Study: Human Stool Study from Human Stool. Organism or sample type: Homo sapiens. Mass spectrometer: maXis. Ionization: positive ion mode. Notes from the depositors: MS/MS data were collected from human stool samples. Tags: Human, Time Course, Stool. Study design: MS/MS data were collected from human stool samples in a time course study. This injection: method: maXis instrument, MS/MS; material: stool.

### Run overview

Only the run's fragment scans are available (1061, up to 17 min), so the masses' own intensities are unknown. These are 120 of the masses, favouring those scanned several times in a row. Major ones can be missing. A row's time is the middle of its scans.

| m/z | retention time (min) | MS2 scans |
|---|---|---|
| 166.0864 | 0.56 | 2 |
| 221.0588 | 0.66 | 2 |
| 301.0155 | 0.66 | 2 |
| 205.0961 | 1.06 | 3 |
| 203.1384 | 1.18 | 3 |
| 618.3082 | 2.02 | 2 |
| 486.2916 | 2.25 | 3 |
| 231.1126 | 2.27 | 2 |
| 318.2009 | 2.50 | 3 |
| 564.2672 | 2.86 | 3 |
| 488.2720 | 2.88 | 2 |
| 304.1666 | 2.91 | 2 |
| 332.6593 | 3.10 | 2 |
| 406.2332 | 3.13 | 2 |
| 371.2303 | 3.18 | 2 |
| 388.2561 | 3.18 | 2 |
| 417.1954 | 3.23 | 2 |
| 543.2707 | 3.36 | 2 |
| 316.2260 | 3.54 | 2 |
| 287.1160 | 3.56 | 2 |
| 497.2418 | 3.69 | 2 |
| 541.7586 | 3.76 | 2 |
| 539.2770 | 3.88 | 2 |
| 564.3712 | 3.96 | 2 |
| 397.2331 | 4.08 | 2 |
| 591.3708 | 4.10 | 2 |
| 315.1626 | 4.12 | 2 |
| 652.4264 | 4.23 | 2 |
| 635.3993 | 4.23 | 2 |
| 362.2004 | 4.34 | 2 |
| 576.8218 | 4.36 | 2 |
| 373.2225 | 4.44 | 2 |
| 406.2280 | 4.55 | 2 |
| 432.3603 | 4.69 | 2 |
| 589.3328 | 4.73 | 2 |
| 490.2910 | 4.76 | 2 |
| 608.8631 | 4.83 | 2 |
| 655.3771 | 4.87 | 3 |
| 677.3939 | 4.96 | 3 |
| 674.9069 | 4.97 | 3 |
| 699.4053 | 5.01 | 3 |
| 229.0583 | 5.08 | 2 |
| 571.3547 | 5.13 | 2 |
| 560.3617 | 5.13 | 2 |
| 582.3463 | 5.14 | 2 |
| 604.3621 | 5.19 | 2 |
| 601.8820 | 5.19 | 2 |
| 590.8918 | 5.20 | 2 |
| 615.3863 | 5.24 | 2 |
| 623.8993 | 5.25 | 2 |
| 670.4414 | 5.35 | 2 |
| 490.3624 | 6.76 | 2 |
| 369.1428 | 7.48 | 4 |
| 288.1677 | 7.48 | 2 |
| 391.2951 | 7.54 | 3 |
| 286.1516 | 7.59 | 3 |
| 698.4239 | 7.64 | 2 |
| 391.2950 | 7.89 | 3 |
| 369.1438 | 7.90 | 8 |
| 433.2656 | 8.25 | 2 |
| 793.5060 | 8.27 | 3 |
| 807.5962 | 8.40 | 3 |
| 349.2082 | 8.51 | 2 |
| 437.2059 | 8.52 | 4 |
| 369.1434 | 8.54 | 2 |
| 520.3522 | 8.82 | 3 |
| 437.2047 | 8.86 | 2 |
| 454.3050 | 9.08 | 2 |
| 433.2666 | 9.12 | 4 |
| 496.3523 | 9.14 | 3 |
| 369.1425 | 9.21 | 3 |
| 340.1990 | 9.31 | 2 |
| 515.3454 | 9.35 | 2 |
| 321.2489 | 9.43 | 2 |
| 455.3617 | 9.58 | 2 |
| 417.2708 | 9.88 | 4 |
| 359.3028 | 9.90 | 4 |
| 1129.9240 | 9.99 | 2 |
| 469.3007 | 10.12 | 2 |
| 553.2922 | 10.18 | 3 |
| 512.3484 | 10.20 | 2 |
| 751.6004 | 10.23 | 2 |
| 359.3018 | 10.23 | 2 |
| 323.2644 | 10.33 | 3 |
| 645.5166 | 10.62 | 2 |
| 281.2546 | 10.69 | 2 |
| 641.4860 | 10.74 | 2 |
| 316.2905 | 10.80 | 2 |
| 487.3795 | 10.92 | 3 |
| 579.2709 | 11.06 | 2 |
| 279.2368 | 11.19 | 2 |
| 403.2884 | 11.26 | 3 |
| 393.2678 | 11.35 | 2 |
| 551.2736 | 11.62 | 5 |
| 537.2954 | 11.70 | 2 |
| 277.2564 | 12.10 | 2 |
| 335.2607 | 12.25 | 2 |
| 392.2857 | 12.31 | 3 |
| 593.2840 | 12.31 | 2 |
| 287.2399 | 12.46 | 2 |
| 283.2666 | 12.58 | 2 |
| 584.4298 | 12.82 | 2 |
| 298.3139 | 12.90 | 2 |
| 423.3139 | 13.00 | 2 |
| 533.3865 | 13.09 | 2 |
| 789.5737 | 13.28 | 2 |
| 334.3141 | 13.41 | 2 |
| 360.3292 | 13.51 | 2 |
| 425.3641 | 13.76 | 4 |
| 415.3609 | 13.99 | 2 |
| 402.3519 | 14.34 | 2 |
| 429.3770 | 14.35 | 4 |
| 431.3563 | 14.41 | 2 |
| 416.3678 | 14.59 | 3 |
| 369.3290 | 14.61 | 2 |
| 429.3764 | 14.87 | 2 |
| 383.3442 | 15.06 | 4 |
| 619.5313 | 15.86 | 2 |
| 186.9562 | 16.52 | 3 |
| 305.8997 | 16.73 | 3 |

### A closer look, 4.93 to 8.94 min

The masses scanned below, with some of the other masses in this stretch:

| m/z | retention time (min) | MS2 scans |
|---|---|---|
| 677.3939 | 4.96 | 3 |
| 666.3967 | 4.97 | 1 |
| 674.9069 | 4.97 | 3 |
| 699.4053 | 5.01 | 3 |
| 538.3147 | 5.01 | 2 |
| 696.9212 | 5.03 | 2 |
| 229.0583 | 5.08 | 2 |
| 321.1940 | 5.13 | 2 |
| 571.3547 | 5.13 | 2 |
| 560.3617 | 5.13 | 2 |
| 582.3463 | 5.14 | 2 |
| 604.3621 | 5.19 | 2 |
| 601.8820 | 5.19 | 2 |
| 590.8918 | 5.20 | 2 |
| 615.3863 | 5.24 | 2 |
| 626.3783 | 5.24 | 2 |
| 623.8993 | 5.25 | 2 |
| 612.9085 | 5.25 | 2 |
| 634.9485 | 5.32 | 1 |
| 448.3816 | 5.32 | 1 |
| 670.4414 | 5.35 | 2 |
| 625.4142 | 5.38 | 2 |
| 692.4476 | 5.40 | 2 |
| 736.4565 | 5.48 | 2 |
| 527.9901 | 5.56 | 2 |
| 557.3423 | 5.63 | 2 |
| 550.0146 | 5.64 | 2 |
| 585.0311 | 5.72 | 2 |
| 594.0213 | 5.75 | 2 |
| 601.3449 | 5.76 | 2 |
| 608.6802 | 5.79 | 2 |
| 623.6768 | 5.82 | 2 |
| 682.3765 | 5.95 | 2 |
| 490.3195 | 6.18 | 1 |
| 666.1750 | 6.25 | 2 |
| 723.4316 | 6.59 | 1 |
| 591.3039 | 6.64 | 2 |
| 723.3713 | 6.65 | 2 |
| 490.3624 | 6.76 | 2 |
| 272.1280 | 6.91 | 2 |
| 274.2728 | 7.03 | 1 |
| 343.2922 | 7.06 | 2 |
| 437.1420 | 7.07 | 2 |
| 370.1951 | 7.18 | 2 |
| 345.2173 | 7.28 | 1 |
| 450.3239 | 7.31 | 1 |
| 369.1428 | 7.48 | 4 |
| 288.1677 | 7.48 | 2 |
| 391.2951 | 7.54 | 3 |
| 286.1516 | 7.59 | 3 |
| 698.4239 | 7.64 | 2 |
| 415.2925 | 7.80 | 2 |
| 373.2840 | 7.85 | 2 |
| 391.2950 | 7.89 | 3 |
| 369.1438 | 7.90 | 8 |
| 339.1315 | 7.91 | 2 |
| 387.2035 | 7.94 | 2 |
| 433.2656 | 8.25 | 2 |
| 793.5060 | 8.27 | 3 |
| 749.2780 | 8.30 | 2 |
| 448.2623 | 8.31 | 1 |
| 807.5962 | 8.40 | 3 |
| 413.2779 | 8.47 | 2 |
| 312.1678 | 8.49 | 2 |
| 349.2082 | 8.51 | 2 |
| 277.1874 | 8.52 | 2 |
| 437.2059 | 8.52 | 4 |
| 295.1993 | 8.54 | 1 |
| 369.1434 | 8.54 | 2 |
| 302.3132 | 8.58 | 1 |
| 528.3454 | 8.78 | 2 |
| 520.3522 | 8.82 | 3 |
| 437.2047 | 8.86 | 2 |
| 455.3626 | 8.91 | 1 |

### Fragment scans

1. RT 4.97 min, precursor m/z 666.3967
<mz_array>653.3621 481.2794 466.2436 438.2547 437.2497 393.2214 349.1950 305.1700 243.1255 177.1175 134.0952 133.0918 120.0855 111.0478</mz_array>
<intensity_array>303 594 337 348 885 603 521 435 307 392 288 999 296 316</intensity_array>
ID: Ion C38H54F2N5OS+; neutral C38H53F2N5OS, RDBE 14; structure open.
Fragment ions:
m/z 120.0855 C5H14NS+
m/z 177.1175 C6H17N4S+

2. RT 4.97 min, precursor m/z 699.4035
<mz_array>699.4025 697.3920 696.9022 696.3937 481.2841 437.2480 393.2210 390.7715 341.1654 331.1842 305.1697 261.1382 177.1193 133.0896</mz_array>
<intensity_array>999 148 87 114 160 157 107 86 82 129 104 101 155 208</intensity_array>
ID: Unknown.

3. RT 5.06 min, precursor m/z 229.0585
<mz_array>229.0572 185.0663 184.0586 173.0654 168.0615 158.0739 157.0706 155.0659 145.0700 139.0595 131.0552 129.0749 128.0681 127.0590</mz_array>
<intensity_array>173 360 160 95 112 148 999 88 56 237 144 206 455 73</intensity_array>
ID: Candidate ion formulas, none certain: C7H9N4O5+, score 0.44.

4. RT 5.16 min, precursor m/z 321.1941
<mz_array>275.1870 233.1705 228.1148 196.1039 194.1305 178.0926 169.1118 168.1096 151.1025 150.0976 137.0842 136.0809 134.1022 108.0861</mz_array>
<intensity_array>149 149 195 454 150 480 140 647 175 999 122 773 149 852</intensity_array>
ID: Precursor loses CH2O2 to 275.1870.

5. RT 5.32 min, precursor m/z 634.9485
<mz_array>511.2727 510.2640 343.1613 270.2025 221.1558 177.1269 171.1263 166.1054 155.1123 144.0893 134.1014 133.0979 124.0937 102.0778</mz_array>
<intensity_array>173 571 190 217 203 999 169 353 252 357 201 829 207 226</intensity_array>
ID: Unassigned.

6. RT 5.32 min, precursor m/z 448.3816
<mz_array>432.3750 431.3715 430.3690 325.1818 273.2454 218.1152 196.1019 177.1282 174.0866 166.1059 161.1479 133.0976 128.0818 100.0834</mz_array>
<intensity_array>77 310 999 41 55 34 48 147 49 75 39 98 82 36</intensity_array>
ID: Precursor loses H2O to 430.3690. Candidate ion formulas, none certain: C28H50NO3+, score 0.78. If right, neutral C28H49NO3, [M+H]+. Assuming C28H50NO3+: fragment formulas: 430.3690 C28H48NO2+, 177.1282 C12H17O+.

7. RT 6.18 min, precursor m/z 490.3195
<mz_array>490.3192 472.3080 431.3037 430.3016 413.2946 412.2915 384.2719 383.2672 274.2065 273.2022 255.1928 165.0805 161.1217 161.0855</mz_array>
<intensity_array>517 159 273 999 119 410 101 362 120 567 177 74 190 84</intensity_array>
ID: Precursor loses H2O to 472.3080, C2H4O2 to 430.3016.

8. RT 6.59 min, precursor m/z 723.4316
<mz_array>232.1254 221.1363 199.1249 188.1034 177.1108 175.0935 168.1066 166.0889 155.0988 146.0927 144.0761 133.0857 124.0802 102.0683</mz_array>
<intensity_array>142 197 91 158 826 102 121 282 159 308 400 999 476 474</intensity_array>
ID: HO-PEG16-OH, OCCOCCOCCOCCOCCOCCOCCOCCOCCOCCOCCOCCOCCOCCOCCOCCO or a close isomer (C32H66O17, [M+H]+). (p = 0.90).
Ranked candidates for C32H66O17 [M+H]+:
HO-PEG16-OH, OCCOCCOCCOCCOCCOCCOCCOCCOCCOCCOCCOCCOCCOCCOCCOCCO 0.44
something else 0.56
Fragment ions:
m/z 133.0857 C6H13O3+
m/z 177.1108 C8H17O4+
m/z 221.1363 C10H21O5+

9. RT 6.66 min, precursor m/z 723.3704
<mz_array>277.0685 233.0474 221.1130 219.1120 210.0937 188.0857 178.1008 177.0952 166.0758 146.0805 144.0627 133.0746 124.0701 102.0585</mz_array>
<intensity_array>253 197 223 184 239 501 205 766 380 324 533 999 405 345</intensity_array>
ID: Low-mass fragments fit 146.0805 C6H12NO3+.

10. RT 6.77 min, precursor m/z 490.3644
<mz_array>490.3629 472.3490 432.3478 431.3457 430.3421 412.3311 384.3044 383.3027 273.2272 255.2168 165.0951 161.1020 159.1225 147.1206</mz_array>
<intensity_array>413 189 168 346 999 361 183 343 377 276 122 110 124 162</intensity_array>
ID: Precursor loses C2H4O2 to 430.3421.

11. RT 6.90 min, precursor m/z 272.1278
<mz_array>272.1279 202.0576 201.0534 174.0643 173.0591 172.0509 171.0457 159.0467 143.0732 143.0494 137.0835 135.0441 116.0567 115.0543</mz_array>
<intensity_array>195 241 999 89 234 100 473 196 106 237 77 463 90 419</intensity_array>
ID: Formula C16H17NO3, ion [M+H]+. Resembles Piperyline (O=C(C=CC=Cc1ccc2c(c1)OCO2)N1CCCC1) but not peak for peak; possibly an isomer. Belongs to Organoheterocyclic compounds / Benzodioxoles.
Fragment ions:
m/z 115.0543 C9H7+
m/z 135.0441 C8H7O2+
m/z 143.0494 C10H7O+
m/z 171.0457 C11H7O2+
m/z 173.0591 C11H9O2+
m/z 201.0534 C12H9O3+
m/z 272.1279 C16H18NO3+ precursor

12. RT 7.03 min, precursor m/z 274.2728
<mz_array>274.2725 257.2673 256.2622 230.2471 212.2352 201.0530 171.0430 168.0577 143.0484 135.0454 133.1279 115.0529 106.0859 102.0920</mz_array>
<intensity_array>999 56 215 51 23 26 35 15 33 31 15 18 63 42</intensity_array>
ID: Ion formula probably C16H36NO2+. (p = 0.84).
Ranked candidates:
Palmitic acid, CCCCCCCCCCCCCCCC(=O)O as [M+NH4]+ 0.15
Lauryldiethanolamine, CCCCCCCCCCCCN(CCO)CCO as [M+H]+ 0.03
something else 0.82
Fragment ions:
m/z 102.0920 C5H12NO+
m/z 106.0859 C4H12NO2+
m/z 212.2352 C14H30N+
m/z 230.2471 C14H32NO+
m/z 256.2622 C16H34NO+
m/z 274.2725 C16H36NO2+ precursor

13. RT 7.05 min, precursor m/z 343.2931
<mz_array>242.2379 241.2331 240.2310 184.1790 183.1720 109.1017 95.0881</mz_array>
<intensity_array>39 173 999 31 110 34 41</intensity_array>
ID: Ion formula probably C19H39N2O3+. A better scan would help confirm this. (p = 0.77).
Fragment ions:
m/z 240.2310 C15H30NO+

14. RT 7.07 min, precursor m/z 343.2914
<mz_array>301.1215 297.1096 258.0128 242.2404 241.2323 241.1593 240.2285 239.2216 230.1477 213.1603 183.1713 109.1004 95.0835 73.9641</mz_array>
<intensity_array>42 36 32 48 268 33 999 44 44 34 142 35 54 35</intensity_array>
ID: Ion formula probably C19H39N2O3+. A better scan would help confirm this. Some main peaks are unassigned, so the spectrum may be mixed.

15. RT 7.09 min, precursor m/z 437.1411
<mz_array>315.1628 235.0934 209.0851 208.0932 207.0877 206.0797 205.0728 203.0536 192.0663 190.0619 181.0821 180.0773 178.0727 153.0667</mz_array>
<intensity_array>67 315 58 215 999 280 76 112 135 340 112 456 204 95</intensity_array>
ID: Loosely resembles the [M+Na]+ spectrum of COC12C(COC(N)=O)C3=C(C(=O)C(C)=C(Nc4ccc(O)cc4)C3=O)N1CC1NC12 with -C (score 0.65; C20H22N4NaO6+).

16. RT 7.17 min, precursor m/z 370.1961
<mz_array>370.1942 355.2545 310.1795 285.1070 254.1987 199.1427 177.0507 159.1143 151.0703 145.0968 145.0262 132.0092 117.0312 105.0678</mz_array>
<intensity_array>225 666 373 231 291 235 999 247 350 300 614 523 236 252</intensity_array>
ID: Unknown.

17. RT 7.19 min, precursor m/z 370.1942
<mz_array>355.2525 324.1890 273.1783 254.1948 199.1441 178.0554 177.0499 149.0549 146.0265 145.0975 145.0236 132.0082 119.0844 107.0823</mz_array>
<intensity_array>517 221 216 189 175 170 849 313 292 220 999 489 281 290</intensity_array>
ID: Precursor loses CH2O2 to 324.1890.

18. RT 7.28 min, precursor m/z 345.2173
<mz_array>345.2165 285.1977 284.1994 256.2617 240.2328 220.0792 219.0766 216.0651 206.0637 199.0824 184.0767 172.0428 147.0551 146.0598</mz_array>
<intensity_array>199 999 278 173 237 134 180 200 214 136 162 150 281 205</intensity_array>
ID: Likely formula C20H28N2O3 ([M+H]+, ion C20H29N2O3+). A better scan would help confirm this. (p = 0.80).
Fragment ions:
m/z 146.0598 C9H8NO+
m/z 147.0551 C8H7N2O+
m/z 184.0767 C12H10NO+
m/z 216.0651 C12H10NO3+
m/z 219.0766 C11H11N2O3+
m/z 284.1994 C19H26NO+
m/z 285.1977 C18H25N2O+
m/z 345.2165 C20H29N2O3+ precursor

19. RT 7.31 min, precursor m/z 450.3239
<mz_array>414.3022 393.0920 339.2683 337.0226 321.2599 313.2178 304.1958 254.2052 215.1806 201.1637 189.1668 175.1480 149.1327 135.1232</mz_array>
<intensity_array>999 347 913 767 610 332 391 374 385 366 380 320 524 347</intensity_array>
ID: Likely glycodeoxycholic acid, CC(CCC(=O)NCC(=O)O)C1CCC2C3CCC4CC(O)CCC4(C)C3CC(O)C12C or a close isomer (C26H43NO5, [M+H]+). (p = 0.89). Class: Steroids and steroid derivatives.
Ranked candidates for C26H43NO5 [M+H]+:
glycodeoxycholic acid, CC(CCC(=O)NCC(=O)O)C1CCC2C3CCC4CC(O)CCC4(C)C3CC(O)C12C 0.28
Glycohyodeoxycholic acid, CC(CCC(=O)NCC(=O)O)C1CCC2C3CC(O)C4CC(O)CCC4(C)C3CCC12C 0.04
something else 0.68
Fragment ions:
m/z 149.1327 C11H17+
m/z 175.1480 C13H19+
m/z 201.1637 C15H21+
m/z 215.1806 C16H23+
m/z 339.2683 C24H35O+
m/z 414.3022 C26H40NO3+

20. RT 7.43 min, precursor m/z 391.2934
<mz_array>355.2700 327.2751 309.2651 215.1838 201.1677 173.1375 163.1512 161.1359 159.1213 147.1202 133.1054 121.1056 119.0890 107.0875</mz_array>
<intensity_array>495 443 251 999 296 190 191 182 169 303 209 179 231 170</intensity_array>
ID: Precursor loses 2 H2O to 355.2700, CH2O2 + H2O to 327.2751.

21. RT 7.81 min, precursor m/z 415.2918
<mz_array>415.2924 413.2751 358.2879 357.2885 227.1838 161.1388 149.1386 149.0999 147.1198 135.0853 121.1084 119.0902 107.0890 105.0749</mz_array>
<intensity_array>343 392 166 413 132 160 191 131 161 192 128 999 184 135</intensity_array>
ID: Low-mass fragments fit 161.1388 C6H17N4O+, 149.1386 C5H17N4O+.

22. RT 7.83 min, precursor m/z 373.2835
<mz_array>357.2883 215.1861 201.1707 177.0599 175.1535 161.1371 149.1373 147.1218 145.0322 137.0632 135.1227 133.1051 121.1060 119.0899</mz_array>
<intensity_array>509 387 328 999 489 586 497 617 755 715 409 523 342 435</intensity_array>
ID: Ion formula probably C23H37N2O2+. Some main peaks are unassigned, so the spectrum may be mixed.

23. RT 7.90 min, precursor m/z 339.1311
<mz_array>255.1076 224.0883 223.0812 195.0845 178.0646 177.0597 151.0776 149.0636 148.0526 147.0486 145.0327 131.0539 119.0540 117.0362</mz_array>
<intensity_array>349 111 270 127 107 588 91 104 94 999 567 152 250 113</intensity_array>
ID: Ion formula probably C19H19N2O4+. A better scan would help confirm this. Some main peaks are unassigned, so the spectrum may be mixed.

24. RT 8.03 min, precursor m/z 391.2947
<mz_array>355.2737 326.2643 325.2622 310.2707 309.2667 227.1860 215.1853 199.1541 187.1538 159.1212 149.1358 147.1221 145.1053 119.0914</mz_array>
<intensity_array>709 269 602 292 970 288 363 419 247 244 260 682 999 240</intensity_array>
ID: Precursor loses 2 H2O to 355.2737.

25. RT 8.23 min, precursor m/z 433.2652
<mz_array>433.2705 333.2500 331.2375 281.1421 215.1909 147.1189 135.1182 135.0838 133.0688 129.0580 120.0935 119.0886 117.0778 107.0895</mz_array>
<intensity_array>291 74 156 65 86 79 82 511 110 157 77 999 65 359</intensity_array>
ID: Low-mass fragments fit 135.1182 C10H15+.

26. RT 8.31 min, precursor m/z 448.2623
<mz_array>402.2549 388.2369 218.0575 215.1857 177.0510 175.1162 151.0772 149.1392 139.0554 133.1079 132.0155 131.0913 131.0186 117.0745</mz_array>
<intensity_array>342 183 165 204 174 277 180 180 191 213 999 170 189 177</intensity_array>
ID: Precursor loses CH2O2 to 402.2549. Low-mass fragments fit 149.1392 C5H17N4O+.

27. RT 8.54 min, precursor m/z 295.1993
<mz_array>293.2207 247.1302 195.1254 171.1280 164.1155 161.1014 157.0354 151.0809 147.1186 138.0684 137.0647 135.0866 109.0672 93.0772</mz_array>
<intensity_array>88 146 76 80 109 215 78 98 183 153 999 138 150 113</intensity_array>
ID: Unassigned.

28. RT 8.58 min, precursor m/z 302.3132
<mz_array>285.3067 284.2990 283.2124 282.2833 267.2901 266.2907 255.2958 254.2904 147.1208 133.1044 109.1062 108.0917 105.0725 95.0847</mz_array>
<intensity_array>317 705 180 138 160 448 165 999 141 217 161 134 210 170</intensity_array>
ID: Precursor loses 2 H2O to 266.2907.

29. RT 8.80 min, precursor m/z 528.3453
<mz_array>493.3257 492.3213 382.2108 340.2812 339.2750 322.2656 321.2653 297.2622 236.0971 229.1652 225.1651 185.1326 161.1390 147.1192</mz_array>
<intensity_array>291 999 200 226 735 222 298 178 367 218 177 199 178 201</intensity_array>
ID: Precursor loses 2 H2O to 492.3213. Low-mass fragments fit 161.1390 C6H17N4O+.

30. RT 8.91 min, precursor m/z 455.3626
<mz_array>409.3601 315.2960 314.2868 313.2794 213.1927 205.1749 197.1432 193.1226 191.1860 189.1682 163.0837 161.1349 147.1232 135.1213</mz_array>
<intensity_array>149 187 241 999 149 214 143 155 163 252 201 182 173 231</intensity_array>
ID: Ion formula probably C29H47N2O2+. Some main peaks are unassigned, so the spectrum may be mixed.

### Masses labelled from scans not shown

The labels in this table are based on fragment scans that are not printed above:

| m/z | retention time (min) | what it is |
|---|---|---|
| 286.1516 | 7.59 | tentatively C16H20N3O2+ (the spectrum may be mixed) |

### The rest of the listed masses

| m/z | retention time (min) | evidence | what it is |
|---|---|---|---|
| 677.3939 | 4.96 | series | probably an ethoxylated polymer, in a series 44.026 Da apart in neutral mass |
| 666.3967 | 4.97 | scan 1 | C38H54F2N5OS+ |
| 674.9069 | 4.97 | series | probably an ethoxylated polymer, in a series 44.026 Da apart in neutral mass |
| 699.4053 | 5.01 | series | probably an ethoxylated polymer, in a series 44.026 Da apart in neutral mass |
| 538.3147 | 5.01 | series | probably an ethoxylated polymer, in a series 44.026 Da apart in neutral mass |
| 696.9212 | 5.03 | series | probably an ethoxylated polymer, in a series 44.026 Da apart in neutral mass |
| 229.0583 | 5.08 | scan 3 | unknown |
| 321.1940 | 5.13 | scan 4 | unknown |
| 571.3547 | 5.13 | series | probably an ethoxylated polymer, in a series 44.026 Da apart in neutral mass |
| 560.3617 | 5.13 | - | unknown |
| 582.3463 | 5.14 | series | probably an ethoxylated polymer, in a series 44.026 Da apart in neutral mass |
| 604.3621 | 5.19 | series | probably an ethoxylated polymer, in a series 44.026 Da apart in neutral mass |
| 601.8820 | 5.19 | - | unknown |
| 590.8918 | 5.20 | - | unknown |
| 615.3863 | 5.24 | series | probably an ethoxylated polymer, in a series 44.026 Da apart in neutral mass |
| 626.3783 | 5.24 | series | probably an ethoxylated polymer, in a series 44.026 Da apart in neutral mass |
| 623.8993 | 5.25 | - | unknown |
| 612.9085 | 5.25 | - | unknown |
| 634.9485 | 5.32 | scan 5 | unknown |
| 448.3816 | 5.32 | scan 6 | unknown |
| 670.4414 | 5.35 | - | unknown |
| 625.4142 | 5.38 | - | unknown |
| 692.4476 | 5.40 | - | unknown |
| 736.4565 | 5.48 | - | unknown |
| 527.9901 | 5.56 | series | probably an ethoxylated polymer, in a series 44.026 Da apart in neutral mass |
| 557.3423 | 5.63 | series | probably an ethoxylated polymer, in a series 44.026 Da apart in neutral mass |
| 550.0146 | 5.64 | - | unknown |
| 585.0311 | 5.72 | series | probably an ethoxylated polymer, in a series 44.026 Da apart in neutral mass |
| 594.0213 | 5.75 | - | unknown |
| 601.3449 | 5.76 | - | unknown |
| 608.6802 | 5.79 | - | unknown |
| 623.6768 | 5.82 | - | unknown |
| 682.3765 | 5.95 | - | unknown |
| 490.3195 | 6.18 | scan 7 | unknown |
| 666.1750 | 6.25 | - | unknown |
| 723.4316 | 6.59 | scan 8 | HO-PEG16-OH or an isomer, C32H66O17 [M+H]+, usually a lab contaminant |
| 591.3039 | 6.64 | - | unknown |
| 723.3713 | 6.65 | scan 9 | unknown |
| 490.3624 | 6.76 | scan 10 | unknown |
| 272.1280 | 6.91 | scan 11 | tentatively Piperyline or an isomer, C16H17NO3 [M+H]+ |
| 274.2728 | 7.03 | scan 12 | tentatively C16H36NO2+ |
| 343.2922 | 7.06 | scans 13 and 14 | tentatively C19H39N2O3+ |
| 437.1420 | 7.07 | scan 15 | unknown |
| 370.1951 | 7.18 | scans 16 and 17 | unknown |
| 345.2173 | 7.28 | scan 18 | probably C20H28N2O3 [M+H]+ |
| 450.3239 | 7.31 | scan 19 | likely glycodeoxycholic acid or an isomer, C26H43NO5 [M+H]+ |
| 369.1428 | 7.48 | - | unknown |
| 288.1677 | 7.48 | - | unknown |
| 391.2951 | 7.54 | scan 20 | unknown |
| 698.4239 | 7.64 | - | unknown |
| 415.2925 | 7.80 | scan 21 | unknown |
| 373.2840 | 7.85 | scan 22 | tentatively C23H37N2O2+ (the spectrum may be mixed) |
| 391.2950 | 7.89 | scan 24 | unknown |
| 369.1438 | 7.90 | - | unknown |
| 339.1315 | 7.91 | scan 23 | tentatively C19H19N2O4+ (the spectrum may be mixed) |
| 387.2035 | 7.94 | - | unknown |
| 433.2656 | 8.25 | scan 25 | unknown |
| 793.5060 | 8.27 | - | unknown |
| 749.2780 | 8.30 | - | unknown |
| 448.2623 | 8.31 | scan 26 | unknown |
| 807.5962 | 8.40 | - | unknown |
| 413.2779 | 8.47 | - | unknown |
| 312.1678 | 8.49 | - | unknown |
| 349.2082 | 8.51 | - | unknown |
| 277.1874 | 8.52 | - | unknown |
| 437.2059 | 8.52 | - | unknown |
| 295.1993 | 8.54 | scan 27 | unknown |
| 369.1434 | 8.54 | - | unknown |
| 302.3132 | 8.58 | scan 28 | unknown |
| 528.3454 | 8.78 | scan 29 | unknown |
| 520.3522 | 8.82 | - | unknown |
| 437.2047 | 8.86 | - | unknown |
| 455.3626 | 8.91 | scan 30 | tentatively C29H47N2O2+ (the spectrum may be mixed) |